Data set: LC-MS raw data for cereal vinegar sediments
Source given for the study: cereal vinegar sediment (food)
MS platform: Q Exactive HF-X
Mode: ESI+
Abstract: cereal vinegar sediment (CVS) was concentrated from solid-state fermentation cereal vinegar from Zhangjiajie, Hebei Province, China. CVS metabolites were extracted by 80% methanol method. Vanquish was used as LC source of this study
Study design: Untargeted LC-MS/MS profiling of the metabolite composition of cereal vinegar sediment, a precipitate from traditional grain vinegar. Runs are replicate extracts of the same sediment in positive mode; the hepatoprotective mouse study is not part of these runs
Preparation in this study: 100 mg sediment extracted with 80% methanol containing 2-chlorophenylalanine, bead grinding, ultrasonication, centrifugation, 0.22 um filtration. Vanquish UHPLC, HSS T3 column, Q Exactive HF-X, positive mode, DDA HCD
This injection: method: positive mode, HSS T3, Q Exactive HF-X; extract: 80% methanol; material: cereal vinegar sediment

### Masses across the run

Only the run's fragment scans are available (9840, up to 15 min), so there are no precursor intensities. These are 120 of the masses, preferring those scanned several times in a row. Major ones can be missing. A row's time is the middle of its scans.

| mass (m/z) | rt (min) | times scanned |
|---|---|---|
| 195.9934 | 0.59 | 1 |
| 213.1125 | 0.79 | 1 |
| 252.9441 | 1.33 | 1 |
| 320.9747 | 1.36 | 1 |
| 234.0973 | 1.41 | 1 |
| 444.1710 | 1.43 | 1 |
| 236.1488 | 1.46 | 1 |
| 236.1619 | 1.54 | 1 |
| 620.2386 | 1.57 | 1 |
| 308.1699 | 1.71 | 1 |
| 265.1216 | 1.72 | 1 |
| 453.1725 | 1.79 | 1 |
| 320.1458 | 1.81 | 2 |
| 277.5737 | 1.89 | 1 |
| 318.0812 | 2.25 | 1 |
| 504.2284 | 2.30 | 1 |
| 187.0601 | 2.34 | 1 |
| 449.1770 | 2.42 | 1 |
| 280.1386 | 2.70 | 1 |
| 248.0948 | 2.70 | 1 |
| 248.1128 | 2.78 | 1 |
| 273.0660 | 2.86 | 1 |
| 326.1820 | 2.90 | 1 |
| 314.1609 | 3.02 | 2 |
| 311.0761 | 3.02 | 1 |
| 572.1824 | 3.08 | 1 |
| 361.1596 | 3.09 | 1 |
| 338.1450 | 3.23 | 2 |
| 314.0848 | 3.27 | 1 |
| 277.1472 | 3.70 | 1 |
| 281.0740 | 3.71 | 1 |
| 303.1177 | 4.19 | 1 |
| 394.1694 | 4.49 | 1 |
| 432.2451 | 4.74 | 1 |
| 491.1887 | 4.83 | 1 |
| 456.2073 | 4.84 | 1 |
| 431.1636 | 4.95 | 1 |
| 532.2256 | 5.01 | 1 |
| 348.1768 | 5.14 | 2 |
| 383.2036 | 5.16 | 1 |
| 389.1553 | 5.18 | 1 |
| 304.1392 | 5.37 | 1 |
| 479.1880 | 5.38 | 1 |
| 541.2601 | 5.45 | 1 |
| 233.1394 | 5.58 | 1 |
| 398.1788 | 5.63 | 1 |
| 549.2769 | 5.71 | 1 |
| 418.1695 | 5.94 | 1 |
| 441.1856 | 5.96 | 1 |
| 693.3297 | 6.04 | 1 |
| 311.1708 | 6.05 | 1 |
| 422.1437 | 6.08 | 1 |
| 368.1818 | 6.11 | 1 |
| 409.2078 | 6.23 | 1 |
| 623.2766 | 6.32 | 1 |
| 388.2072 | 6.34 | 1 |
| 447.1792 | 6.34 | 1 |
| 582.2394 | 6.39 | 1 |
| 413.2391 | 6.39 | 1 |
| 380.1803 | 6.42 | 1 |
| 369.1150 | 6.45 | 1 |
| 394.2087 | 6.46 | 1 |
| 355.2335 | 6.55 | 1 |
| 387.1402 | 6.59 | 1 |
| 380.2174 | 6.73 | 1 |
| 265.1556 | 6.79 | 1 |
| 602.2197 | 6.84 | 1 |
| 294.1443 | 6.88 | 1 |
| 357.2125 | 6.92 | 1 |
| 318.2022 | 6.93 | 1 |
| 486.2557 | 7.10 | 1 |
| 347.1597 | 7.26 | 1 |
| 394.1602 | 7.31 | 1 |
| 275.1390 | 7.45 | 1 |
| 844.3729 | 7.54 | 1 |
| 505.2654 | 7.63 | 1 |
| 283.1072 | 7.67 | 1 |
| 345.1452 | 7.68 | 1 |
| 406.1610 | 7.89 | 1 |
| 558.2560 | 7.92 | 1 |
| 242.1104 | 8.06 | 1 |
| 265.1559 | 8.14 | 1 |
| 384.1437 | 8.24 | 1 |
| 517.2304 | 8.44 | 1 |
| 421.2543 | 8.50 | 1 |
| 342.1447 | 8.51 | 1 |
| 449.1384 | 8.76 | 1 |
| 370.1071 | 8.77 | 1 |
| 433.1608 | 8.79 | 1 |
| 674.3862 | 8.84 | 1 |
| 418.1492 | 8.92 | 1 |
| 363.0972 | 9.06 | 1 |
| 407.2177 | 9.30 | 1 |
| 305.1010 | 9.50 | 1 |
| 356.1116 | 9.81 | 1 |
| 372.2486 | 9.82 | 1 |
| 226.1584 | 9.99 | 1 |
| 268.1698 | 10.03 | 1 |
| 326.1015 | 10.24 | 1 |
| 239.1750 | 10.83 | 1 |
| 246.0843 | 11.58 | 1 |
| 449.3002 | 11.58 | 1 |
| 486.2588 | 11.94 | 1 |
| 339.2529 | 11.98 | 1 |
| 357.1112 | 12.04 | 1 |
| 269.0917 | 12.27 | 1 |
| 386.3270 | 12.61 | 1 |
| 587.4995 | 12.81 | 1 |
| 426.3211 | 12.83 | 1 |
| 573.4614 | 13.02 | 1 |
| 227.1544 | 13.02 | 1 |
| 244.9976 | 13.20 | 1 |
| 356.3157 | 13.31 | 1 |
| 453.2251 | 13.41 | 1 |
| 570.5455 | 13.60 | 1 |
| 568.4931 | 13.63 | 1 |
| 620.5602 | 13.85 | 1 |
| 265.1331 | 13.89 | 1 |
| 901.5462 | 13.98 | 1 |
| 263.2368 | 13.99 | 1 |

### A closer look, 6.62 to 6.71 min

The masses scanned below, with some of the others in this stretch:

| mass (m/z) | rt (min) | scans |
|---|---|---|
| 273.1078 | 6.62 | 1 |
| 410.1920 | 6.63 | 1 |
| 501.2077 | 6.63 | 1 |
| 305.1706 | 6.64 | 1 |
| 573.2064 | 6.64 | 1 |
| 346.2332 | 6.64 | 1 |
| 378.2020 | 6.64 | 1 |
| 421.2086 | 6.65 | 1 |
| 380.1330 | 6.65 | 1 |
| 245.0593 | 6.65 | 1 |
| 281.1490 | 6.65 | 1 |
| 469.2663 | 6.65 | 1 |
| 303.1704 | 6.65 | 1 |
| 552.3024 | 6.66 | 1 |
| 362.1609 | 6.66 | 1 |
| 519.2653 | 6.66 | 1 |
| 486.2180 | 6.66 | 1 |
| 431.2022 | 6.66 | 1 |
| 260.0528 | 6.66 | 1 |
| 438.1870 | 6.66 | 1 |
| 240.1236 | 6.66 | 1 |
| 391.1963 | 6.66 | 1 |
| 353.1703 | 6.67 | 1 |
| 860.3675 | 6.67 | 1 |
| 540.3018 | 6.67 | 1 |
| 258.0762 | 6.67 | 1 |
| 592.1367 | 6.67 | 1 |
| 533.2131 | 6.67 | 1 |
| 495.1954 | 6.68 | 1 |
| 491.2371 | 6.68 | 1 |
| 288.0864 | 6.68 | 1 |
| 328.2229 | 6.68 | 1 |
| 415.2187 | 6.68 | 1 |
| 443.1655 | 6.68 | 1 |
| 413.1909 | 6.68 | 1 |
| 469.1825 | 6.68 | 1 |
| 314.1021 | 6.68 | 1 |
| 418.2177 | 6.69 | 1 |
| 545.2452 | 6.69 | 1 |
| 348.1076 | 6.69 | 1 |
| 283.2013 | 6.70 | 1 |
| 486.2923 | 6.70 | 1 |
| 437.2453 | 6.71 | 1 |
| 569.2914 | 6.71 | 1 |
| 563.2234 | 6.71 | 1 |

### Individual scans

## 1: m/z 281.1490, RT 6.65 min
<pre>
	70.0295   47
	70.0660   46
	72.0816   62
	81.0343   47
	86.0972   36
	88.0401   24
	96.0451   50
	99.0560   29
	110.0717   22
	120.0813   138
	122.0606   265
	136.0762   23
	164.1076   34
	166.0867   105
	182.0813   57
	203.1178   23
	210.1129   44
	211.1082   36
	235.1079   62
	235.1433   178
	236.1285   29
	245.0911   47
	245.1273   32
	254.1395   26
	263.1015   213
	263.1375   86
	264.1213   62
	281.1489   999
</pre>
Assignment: Neutral losses: CH3NO to 236.1285, C2H6O to 235.1079. Small ions: 164.1076 C10H14NO+, 136.0762 C8H10NO+, 122.0606 C7H8NO+, 120.0813 C8H10N+, 110.0717 C5H8N3+, 99.0560 C4H7N2O+, 96.0451 C5H6NO+, 88.0401 C3H6NO2+, 86.0972 C5H12N+, 81.0343 C5H5O+, 72.0816 C4H10N+, 70.0660 C4H8N+, 70.0295 C3H4NO+. Commonly read as 120.0813 (phenylalanine immonium), 70.0660 (proline immonium), though other structures fit.

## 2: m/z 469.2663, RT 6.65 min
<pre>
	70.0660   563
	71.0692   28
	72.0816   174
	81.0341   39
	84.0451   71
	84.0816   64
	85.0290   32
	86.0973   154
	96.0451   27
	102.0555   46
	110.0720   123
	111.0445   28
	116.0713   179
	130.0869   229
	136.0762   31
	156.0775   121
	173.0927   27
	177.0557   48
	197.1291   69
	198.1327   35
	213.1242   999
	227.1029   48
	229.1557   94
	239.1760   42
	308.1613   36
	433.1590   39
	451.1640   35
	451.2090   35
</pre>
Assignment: C22H37N4O7+; most likely C22H36N4O7 as [M+H]+. No structure assigned. (p = 0.98). Class: Polypeptides.
Annotated peaks: 70.0660: C4H8N+; 72.0816: C4H10N+; 84.0451: C4H6NO+; 84.0816: C5H10N+; 86.0973: C5H12N+; 102.0555: C4H8NO2+; 110.0720: C5H8N3+; 116.0713: C5H10NO2+; 130.0869: C6H12NO2+; 156.0775: C6H10N3O2+; 177.0557: C10H9O3+; 197.1291: C10H17N2O2+; 213.1242: C10H17N2O3+; 227.1029: C10H15N2O4+; 229.1557: C11H21N2O3+; 239.1760: C13H23N2O2+

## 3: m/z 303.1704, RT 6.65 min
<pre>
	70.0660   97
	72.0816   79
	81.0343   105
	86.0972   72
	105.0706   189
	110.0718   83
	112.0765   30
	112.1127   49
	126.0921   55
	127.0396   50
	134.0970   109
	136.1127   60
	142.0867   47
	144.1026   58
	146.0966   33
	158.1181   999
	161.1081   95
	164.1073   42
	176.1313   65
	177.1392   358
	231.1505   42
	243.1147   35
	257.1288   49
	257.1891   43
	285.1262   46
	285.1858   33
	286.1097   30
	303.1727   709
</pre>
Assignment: Ion formula probably C17H23N2O3+. (p = 0.74).
Annotated peaks: 70.0660: C4H8N+; 72.0816: C4H10N+; 81.0343: C5H5O+; 86.0972: C5H12N+; 105.0706: C8H9+ (C9H14N2O3 lost); 112.1127: C7H14N+ (C10H9NO3 lost); 126.0921: C7H12NO+ (C10H11NO2 lost); 127.0396: C6H7O3+ (C11H16N2 lost); 134.0970: C9H12N+ (C8H11NO3 lost); 136.1127: C9H14N+ (C8H9NO3 lost); 142.0867: C7H12NO2+ (C10H11NO lost); 144.1026: C7H14NO2+ (C10H9NO lost); 158.1181: C8H16NO2+ (C9H7NO lost); 161.1081: C10H13N2+ (C7H10O3 lost); 164.1073: C10H14NO+ (C7H9NO2 lost); 177.1392: C11H17N2+ (C6H6O3 lost); 231.1505: C14H19N2O+ (C3H4O2 lost); 257.1288: C15H17N2O2+ (C2H6O lost); 303.1727: C17H23N2O3+ precursor

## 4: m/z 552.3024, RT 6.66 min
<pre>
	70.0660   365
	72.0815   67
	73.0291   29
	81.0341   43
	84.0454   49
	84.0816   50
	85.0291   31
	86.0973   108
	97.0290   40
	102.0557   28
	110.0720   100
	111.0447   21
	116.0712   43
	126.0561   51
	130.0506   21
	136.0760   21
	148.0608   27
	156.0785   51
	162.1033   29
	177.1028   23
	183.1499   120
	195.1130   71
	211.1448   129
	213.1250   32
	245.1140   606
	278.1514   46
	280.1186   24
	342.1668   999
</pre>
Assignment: C26H42N5O8+; most likely C26H41N5O8 as [M+H]+. No structure assigned. (p = 1.00). Class: Polypeptides.
Annotated peaks: 70.0660: C4H8N+; 72.0815: C4H10N+; 81.0341: C5H5O+; 84.0454: C4H6NO+; 84.0816: C5H10N+; 86.0973: C5H12N+; 97.0290: C5H5O2+; 110.0720: C5H8N3+; 116.0712: C5H10NO2+; 126.0561: C6H8NO2+; 183.1499: C10H19N2O+; 195.1130: C10H15N2O2+; 211.1448: C11H19N2O2+; 245.1140: C10H17N2O5+; 278.1514: C14H20N3O3+; 342.1668: C15H24N3O6+

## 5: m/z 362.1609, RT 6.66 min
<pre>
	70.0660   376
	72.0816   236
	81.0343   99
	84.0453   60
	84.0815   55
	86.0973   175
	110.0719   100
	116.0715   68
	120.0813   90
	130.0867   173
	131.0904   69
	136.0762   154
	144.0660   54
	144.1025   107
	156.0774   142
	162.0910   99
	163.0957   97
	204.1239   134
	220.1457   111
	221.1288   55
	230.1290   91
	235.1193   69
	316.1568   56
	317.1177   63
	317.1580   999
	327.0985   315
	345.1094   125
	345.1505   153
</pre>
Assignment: Ion formula probably C19H24NO6+. A better scan would help confirm this.

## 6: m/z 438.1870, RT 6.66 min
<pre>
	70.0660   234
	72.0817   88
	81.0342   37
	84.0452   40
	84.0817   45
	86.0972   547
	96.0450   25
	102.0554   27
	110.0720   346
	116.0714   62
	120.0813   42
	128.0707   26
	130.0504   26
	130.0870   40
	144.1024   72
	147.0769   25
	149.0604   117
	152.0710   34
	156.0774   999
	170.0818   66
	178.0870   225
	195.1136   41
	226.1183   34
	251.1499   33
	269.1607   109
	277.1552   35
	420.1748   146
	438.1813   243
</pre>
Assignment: Ion formula probably C20H28N3O8+. Another ion of the same compound would help confirm this. (p = 0.59).
Annotated peaks: 70.0660: C4H8N+; 72.0817: C4H10N+; 84.0452: C4H6NO+; 84.0817: C5H10N+; 86.0972: C5H12N+; 110.0720: C5H8N3+; 116.0714: C5H10NO2+; 120.0813: C8H10N+; 144.1024: C7H14NO2+; 149.0604: C9H9O2+; 156.0774: C6H10N3O2+; 170.0818: C8H12NO3+; 178.0870: C10H12NO2+; 195.1136: C10H15N2O2+

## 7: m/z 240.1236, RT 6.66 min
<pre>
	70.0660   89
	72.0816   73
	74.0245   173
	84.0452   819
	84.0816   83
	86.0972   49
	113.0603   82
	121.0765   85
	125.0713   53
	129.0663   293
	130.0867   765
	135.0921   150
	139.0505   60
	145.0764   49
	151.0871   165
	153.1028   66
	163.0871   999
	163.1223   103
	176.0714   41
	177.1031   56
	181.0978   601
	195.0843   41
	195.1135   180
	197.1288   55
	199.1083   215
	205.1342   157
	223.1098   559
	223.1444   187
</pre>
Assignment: Composition C12H18NO4+; not identified further. A better scan would help confirm this. Much of the strong signal is not assigned to this ion.

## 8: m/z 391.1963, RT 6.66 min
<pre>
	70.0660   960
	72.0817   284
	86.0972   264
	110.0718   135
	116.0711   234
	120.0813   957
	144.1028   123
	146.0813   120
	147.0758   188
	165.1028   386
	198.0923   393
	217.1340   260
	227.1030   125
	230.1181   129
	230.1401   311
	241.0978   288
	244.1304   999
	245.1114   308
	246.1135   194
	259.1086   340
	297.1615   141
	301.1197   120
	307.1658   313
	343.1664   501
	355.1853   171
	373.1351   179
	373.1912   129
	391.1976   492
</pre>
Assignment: Small ions: 165.1028 C9H13N2O+, 146.0813 C6H12NO3+, 144.1028 C7H14NO2+, 120.0813 C8H10N+, 116.0711 C5H10NO2+, 110.0718 C5H8N3+, 86.0972 C5H12N+, 70.0660 C4H8N+. Commonly read as 120.0813 (phenylalanine immonium), 86.0972 (leucine or isoleucine immonium), 70.0660 (proline immonium), though other structures fit.

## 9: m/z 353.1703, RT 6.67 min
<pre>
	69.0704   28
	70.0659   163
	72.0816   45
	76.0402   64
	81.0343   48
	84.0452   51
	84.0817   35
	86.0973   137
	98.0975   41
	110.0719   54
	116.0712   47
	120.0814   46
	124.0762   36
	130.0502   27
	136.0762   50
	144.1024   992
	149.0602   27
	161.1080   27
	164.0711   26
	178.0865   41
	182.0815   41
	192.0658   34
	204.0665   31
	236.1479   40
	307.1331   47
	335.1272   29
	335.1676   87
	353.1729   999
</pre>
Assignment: C17H25N2O6+; most likely C17H24N2O6 as [M+H]+. No structure assigned. (p = 0.89).
Annotated peaks: 70.0659: C4H8N+; 72.0816: C4H10N+; 76.0402: C2H6NO2+; 81.0343: C5H5O+; 84.0452: C4H6NO+; 86.0973: C5H12N+; 98.0975: C6H12N+; 116.0712: C5H10NO2+; 120.0814: C8H10N+; 136.0762: C8H10NO+; 144.1024: C7H14NO2+; 178.0865: C10H12NO2+ (C7H13NO4 lost); 182.0815: C9H12NO3+ (C8H13NO3 lost); 353.1729: C17H25N2O6+ precursor

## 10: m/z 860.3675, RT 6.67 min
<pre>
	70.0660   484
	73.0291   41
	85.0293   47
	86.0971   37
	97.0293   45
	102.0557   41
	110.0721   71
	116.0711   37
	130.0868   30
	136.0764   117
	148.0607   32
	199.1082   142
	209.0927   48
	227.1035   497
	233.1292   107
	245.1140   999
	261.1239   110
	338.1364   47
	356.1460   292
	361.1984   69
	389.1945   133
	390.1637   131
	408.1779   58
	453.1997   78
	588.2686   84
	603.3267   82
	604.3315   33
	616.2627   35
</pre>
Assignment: Small ions: 136.0764 C8H10NO+, 110.0721 C5H8N3+, 70.0660 C4H8N+. Commonly read as 70.0660 (proline immonium), though other structures fit.

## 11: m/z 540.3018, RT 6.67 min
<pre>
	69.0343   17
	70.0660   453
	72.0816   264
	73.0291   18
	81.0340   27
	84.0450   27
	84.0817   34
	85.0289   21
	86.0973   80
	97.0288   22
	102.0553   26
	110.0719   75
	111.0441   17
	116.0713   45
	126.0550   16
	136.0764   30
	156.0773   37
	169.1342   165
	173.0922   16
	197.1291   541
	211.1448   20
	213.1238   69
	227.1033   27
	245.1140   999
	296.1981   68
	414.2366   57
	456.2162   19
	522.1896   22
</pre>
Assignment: C25H42N5O8+; most likely C25H41N5O8 as [M+H]+. No structure assigned. (p = 0.97).
Structure candidates for C25H41N5O8 [M+H]+, most likely first: CC(C)C(N)C(=O)N1CCCC1C(=O)NC(C(=O)N1CCCC1C(=O)NC(CCC(=O)O)C(=O)O)C(C)C (in silico) 17%; none of these 83%
Annotated peaks: 70.0660: C4H8N+; 72.0816: C4H10N+; 86.0973: C5H12N+; 110.0719: C5H8N3+; 116.0713: C5H10NO2+; 169.1342: C9H17N2O+; 197.1291: C10H17N2O2+; 213.1238: C10H17N2O3+; 245.1140: C10H17N2O5+; 296.1981: C15H26N3O3+; 414.2366: C18H32N5O6+ (C7H10O2 lost)

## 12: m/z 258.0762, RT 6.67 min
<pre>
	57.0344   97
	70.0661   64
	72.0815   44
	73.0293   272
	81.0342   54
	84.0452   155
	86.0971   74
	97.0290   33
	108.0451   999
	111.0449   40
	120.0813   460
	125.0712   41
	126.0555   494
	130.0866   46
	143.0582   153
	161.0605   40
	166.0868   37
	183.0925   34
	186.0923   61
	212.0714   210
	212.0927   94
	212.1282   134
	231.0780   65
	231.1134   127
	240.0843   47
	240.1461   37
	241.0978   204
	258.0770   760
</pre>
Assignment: Ion formula probably C14H12NO4+. (p = 0.90).
Annotated peaks: 57.0344: C3H5O+; 73.0293: C3H5O2+ (C11H7NO2 lost); 81.0342: C5H5O+ (C9H7NO3 lost); 84.0452: C4H6NO+ (C10H6O3 lost); 108.0451: C6H6NO+ (C8H6O3 lost); 111.0449: C6H7O2+ (C8H5NO2 lost); 126.0555: C6H8NO2+ (C8H4O2 lost); 161.0605: C10H9O2+ (C4H3NO2 lost); 186.0923: C12H12NO+ (C2O3 lost); 212.0714: C13H10NO2+ (CH2O2 lost); 258.0770: C14H12NO4+ precursor

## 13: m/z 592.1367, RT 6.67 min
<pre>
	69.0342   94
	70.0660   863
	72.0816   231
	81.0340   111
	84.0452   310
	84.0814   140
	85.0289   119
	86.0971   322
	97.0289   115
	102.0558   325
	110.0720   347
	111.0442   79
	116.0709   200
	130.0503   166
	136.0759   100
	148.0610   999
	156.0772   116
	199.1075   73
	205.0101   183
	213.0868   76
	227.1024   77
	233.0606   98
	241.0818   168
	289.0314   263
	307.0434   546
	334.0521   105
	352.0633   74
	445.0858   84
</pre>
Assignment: Small ions: 156.0772 C6H10N3O2+, 148.0610 C5H10NO4+, 136.0759 C8H10NO+, 130.0503 C5H8NO3+, 116.0709 C5H10NO2+, 111.0442 C6H7O2+, 110.0720 C5H8N3+, 102.0558 C4H8NO2+, 97.0289 C5H5O2+, 86.0971 C5H12N+, 85.0289 C4H5O2+, 84.0814 C5H10N+, 84.0452 C4H6NO+, 81.0340 C5H5O+, 72.0816 C4H10N+, 70.0660 C4H8N+, 69.0342 C4H5O+. Commonly read as 110.0720 (histidine immonium), 86.0971 (leucine or isoleucine immonium), 84.0452 (glutamate or glutamine fragment), though other structures fit.

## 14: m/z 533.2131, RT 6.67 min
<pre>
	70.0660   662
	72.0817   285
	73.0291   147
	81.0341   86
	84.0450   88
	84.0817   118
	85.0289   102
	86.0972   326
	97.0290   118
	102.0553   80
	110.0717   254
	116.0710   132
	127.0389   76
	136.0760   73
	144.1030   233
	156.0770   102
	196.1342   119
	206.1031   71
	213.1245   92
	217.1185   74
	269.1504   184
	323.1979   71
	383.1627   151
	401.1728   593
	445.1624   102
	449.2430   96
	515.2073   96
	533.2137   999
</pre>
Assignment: Neutral losses: C5H8O4 to 401.1728. Small ions: 156.0770 C6H10N3O2+, 144.1030 C7H14NO2+, 136.0760 C8H10NO+, 116.0710 C5H10NO2+, 110.0717 C5H8N3+, 102.0553 C4H8NO2+, 97.0290 C5H5O2+, 86.0972 C5H12N+, 85.0289 C4H5O2+, 84.0817 C5H10N+, 84.0450 C4H6NO+, 81.0341 C5H5O+, 73.0291 C3H5O2+, 70.0660 C4H8N+. Commonly read as 110.0717 (histidine immonium), 86.0972 (leucine or isoleucine immonium), 84.0817 (lysine or pipecolate immonium), though other structures fit.

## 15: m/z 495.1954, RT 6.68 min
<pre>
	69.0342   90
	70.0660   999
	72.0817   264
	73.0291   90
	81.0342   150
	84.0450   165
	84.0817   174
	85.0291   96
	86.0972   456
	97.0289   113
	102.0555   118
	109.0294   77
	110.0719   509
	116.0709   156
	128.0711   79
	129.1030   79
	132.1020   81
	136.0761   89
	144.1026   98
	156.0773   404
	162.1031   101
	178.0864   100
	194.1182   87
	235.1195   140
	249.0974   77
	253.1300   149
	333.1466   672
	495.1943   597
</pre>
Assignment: Small ions: 162.1031 C9H12N3+, 156.0773 C6H10N3O2+, 144.1026 C7H14NO2+, 136.0761 C8H10NO+, 129.1030 C6H13N2O+, 128.0711 C6H10NO2+, 116.0709 C5H10NO2+, 110.0719 C5H8N3+, 109.0294 C6H5O2+, 102.0555 C4H8NO2+, 97.0289 C5H5O2+, 86.0972 C5H12N+, 85.0291 C4H5O2+, 84.0817 C5H10N+, 84.0450 C4H6NO+, 81.0342 C5H5O+, 73.0291 C3H5O2+, 70.0660 C4H8N+, 69.0342 C4H5O+. Commonly read as 110.0719 (histidine immonium), 86.0972 (leucine or isoleucine immonium), 84.0817 (lysine or pipecolate immonium), though other structures fit.

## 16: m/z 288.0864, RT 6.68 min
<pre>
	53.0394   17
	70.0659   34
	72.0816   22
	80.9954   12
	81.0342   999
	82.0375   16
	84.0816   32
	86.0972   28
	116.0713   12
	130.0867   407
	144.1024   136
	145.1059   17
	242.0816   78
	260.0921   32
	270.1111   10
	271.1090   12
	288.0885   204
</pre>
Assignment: Ion formula probably C15H14NO5+. (p = 0.84).
Annotated peaks: 81.0342: C5H5O+; 242.0816: C14H12NO3+ (CH2O2 lost); 288.0885: C15H14NO5+ precursor

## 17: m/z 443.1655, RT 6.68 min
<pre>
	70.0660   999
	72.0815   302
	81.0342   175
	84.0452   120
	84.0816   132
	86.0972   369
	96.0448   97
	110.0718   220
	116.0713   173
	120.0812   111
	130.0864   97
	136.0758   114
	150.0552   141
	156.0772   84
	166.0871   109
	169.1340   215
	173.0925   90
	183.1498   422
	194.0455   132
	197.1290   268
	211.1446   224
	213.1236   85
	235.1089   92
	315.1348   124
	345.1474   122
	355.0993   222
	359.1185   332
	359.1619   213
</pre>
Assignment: Ranked ion formulas (unconfirmed): C19H27N2O10+, score 0.51. The first would be C19H26N2O10 as [M+H]+. Under C19H27N2O10+: assigned ions: 315.1348 C17H19N2O4+, 235.1089 C12H15N2O3+, 213.1236 C10H17N2O3+, 211.1446 C11H19N2O2+, 197.1290 C10H17N2O2+, 194.0455 C9H8NO4+, 183.1498 C10H19N2O+, 173.0925 C7H13N2O3+, 169.1340 C9H17N2O+, 166.0871 C9H12NO2+, 150.0552 C8H8NO2+, 136.0758 C8H10NO+, 130.0864 C6H12NO2+, 120.0812 C8H10N+, 116.0713 C5H10NO2+, 96.0448 C5H6NO+, 86.0972 C5H12N+, 84.0816 C5H10N+, 84.0452 C4H6NO+, 81.0342 C5H5O+, 72.0815 C4H10N+, 70.0660 C4H8N+.

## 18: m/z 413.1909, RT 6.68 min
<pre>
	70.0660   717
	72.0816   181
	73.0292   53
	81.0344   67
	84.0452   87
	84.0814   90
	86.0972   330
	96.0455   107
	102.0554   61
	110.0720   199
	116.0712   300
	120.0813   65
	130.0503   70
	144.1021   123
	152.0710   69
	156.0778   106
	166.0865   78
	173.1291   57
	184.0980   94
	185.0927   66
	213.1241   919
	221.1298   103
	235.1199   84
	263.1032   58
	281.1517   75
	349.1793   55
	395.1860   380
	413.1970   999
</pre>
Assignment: Small ions: 173.1291 C8H17N2O2+, 156.0778 C6H10N3O2+, 152.0710 C8H10NO2+, 144.1021 C7H14NO2+, 130.0503 C5H8NO3+, 120.0813 C8H10N+, 116.0712 C5H10NO2+, 110.0720 C5H8N3+, 102.0554 C4H8NO2+, 86.0972 C5H12N+, 84.0814 C5H10N+, 84.0452 C4H6NO+, 81.0344 C5H5O+, 73.0292 C3H5O2+, 72.0816 C4H10N+, 70.0660 C4H8N+. Commonly read as 110.0720 (histidine immonium), 86.0972 (leucine or isoleucine immonium), 70.0660 (proline immonium), though other structures fit.

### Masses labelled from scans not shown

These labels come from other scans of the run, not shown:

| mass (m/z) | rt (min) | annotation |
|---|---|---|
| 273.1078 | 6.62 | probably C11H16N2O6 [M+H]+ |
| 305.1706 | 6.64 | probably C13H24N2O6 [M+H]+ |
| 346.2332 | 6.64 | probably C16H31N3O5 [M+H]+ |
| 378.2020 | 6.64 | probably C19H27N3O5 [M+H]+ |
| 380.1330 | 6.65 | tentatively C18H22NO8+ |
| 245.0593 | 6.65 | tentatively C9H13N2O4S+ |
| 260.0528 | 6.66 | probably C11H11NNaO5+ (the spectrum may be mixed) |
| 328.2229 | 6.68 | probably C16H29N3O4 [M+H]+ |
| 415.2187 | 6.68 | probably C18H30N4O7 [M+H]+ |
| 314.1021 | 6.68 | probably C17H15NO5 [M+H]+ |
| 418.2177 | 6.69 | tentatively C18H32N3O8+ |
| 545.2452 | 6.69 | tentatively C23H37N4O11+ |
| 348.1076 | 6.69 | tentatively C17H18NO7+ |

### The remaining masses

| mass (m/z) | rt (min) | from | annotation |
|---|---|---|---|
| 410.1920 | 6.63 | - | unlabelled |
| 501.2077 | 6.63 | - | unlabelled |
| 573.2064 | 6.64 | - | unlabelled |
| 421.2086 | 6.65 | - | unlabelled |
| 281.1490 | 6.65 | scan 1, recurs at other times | unlabelled (perhaps background, or a peak's tail) |
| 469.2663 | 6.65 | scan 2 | probably C22H36N4O7 [M+H]+ |
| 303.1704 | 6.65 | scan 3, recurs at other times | tentatively C17H23N2O3+ (perhaps background, or a peak's tail) |
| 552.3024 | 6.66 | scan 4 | probably C26H41N5O8 [M+H]+ |
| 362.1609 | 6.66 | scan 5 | tentatively C19H24NO6+ |
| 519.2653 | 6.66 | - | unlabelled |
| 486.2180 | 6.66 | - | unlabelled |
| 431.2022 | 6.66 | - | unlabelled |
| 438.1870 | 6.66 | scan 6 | tentatively C20H28N3O8+ |
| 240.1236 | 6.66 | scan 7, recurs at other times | probably C12H18NO4+ (the spectrum may be mixed) (perhaps background, or a peak's tail) |
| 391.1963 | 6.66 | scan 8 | unlabelled |
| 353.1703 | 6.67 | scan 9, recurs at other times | probably C17H24N2O6 [M+H]+ (perhaps background, or a peak's tail) |
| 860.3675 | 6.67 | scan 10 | unlabelled |
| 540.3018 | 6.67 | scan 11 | probably C25H41N5O8 [M+H]+ |
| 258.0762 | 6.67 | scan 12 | tentatively C14H12NO4+ |
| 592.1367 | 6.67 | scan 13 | unlabelled |
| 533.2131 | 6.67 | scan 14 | unlabelled |
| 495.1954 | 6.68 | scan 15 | unlabelled |
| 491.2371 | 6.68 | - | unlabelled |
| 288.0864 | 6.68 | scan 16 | tentatively C15H14NO5+ |
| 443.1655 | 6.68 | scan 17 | unlabelled |
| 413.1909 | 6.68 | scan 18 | unlabelled |
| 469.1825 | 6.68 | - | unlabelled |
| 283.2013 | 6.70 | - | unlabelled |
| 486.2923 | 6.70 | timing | probably [M+NH4]+ of the molecule that gives 469.2663 (C22H36N4O7) |
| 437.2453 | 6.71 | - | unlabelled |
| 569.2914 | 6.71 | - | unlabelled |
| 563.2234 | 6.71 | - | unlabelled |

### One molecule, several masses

- At 6.65 min, 2 masses probably come from one molecule, C22H36N4O7: 469.2663 [M+H]+ and 486.2923 [M+NH4]+.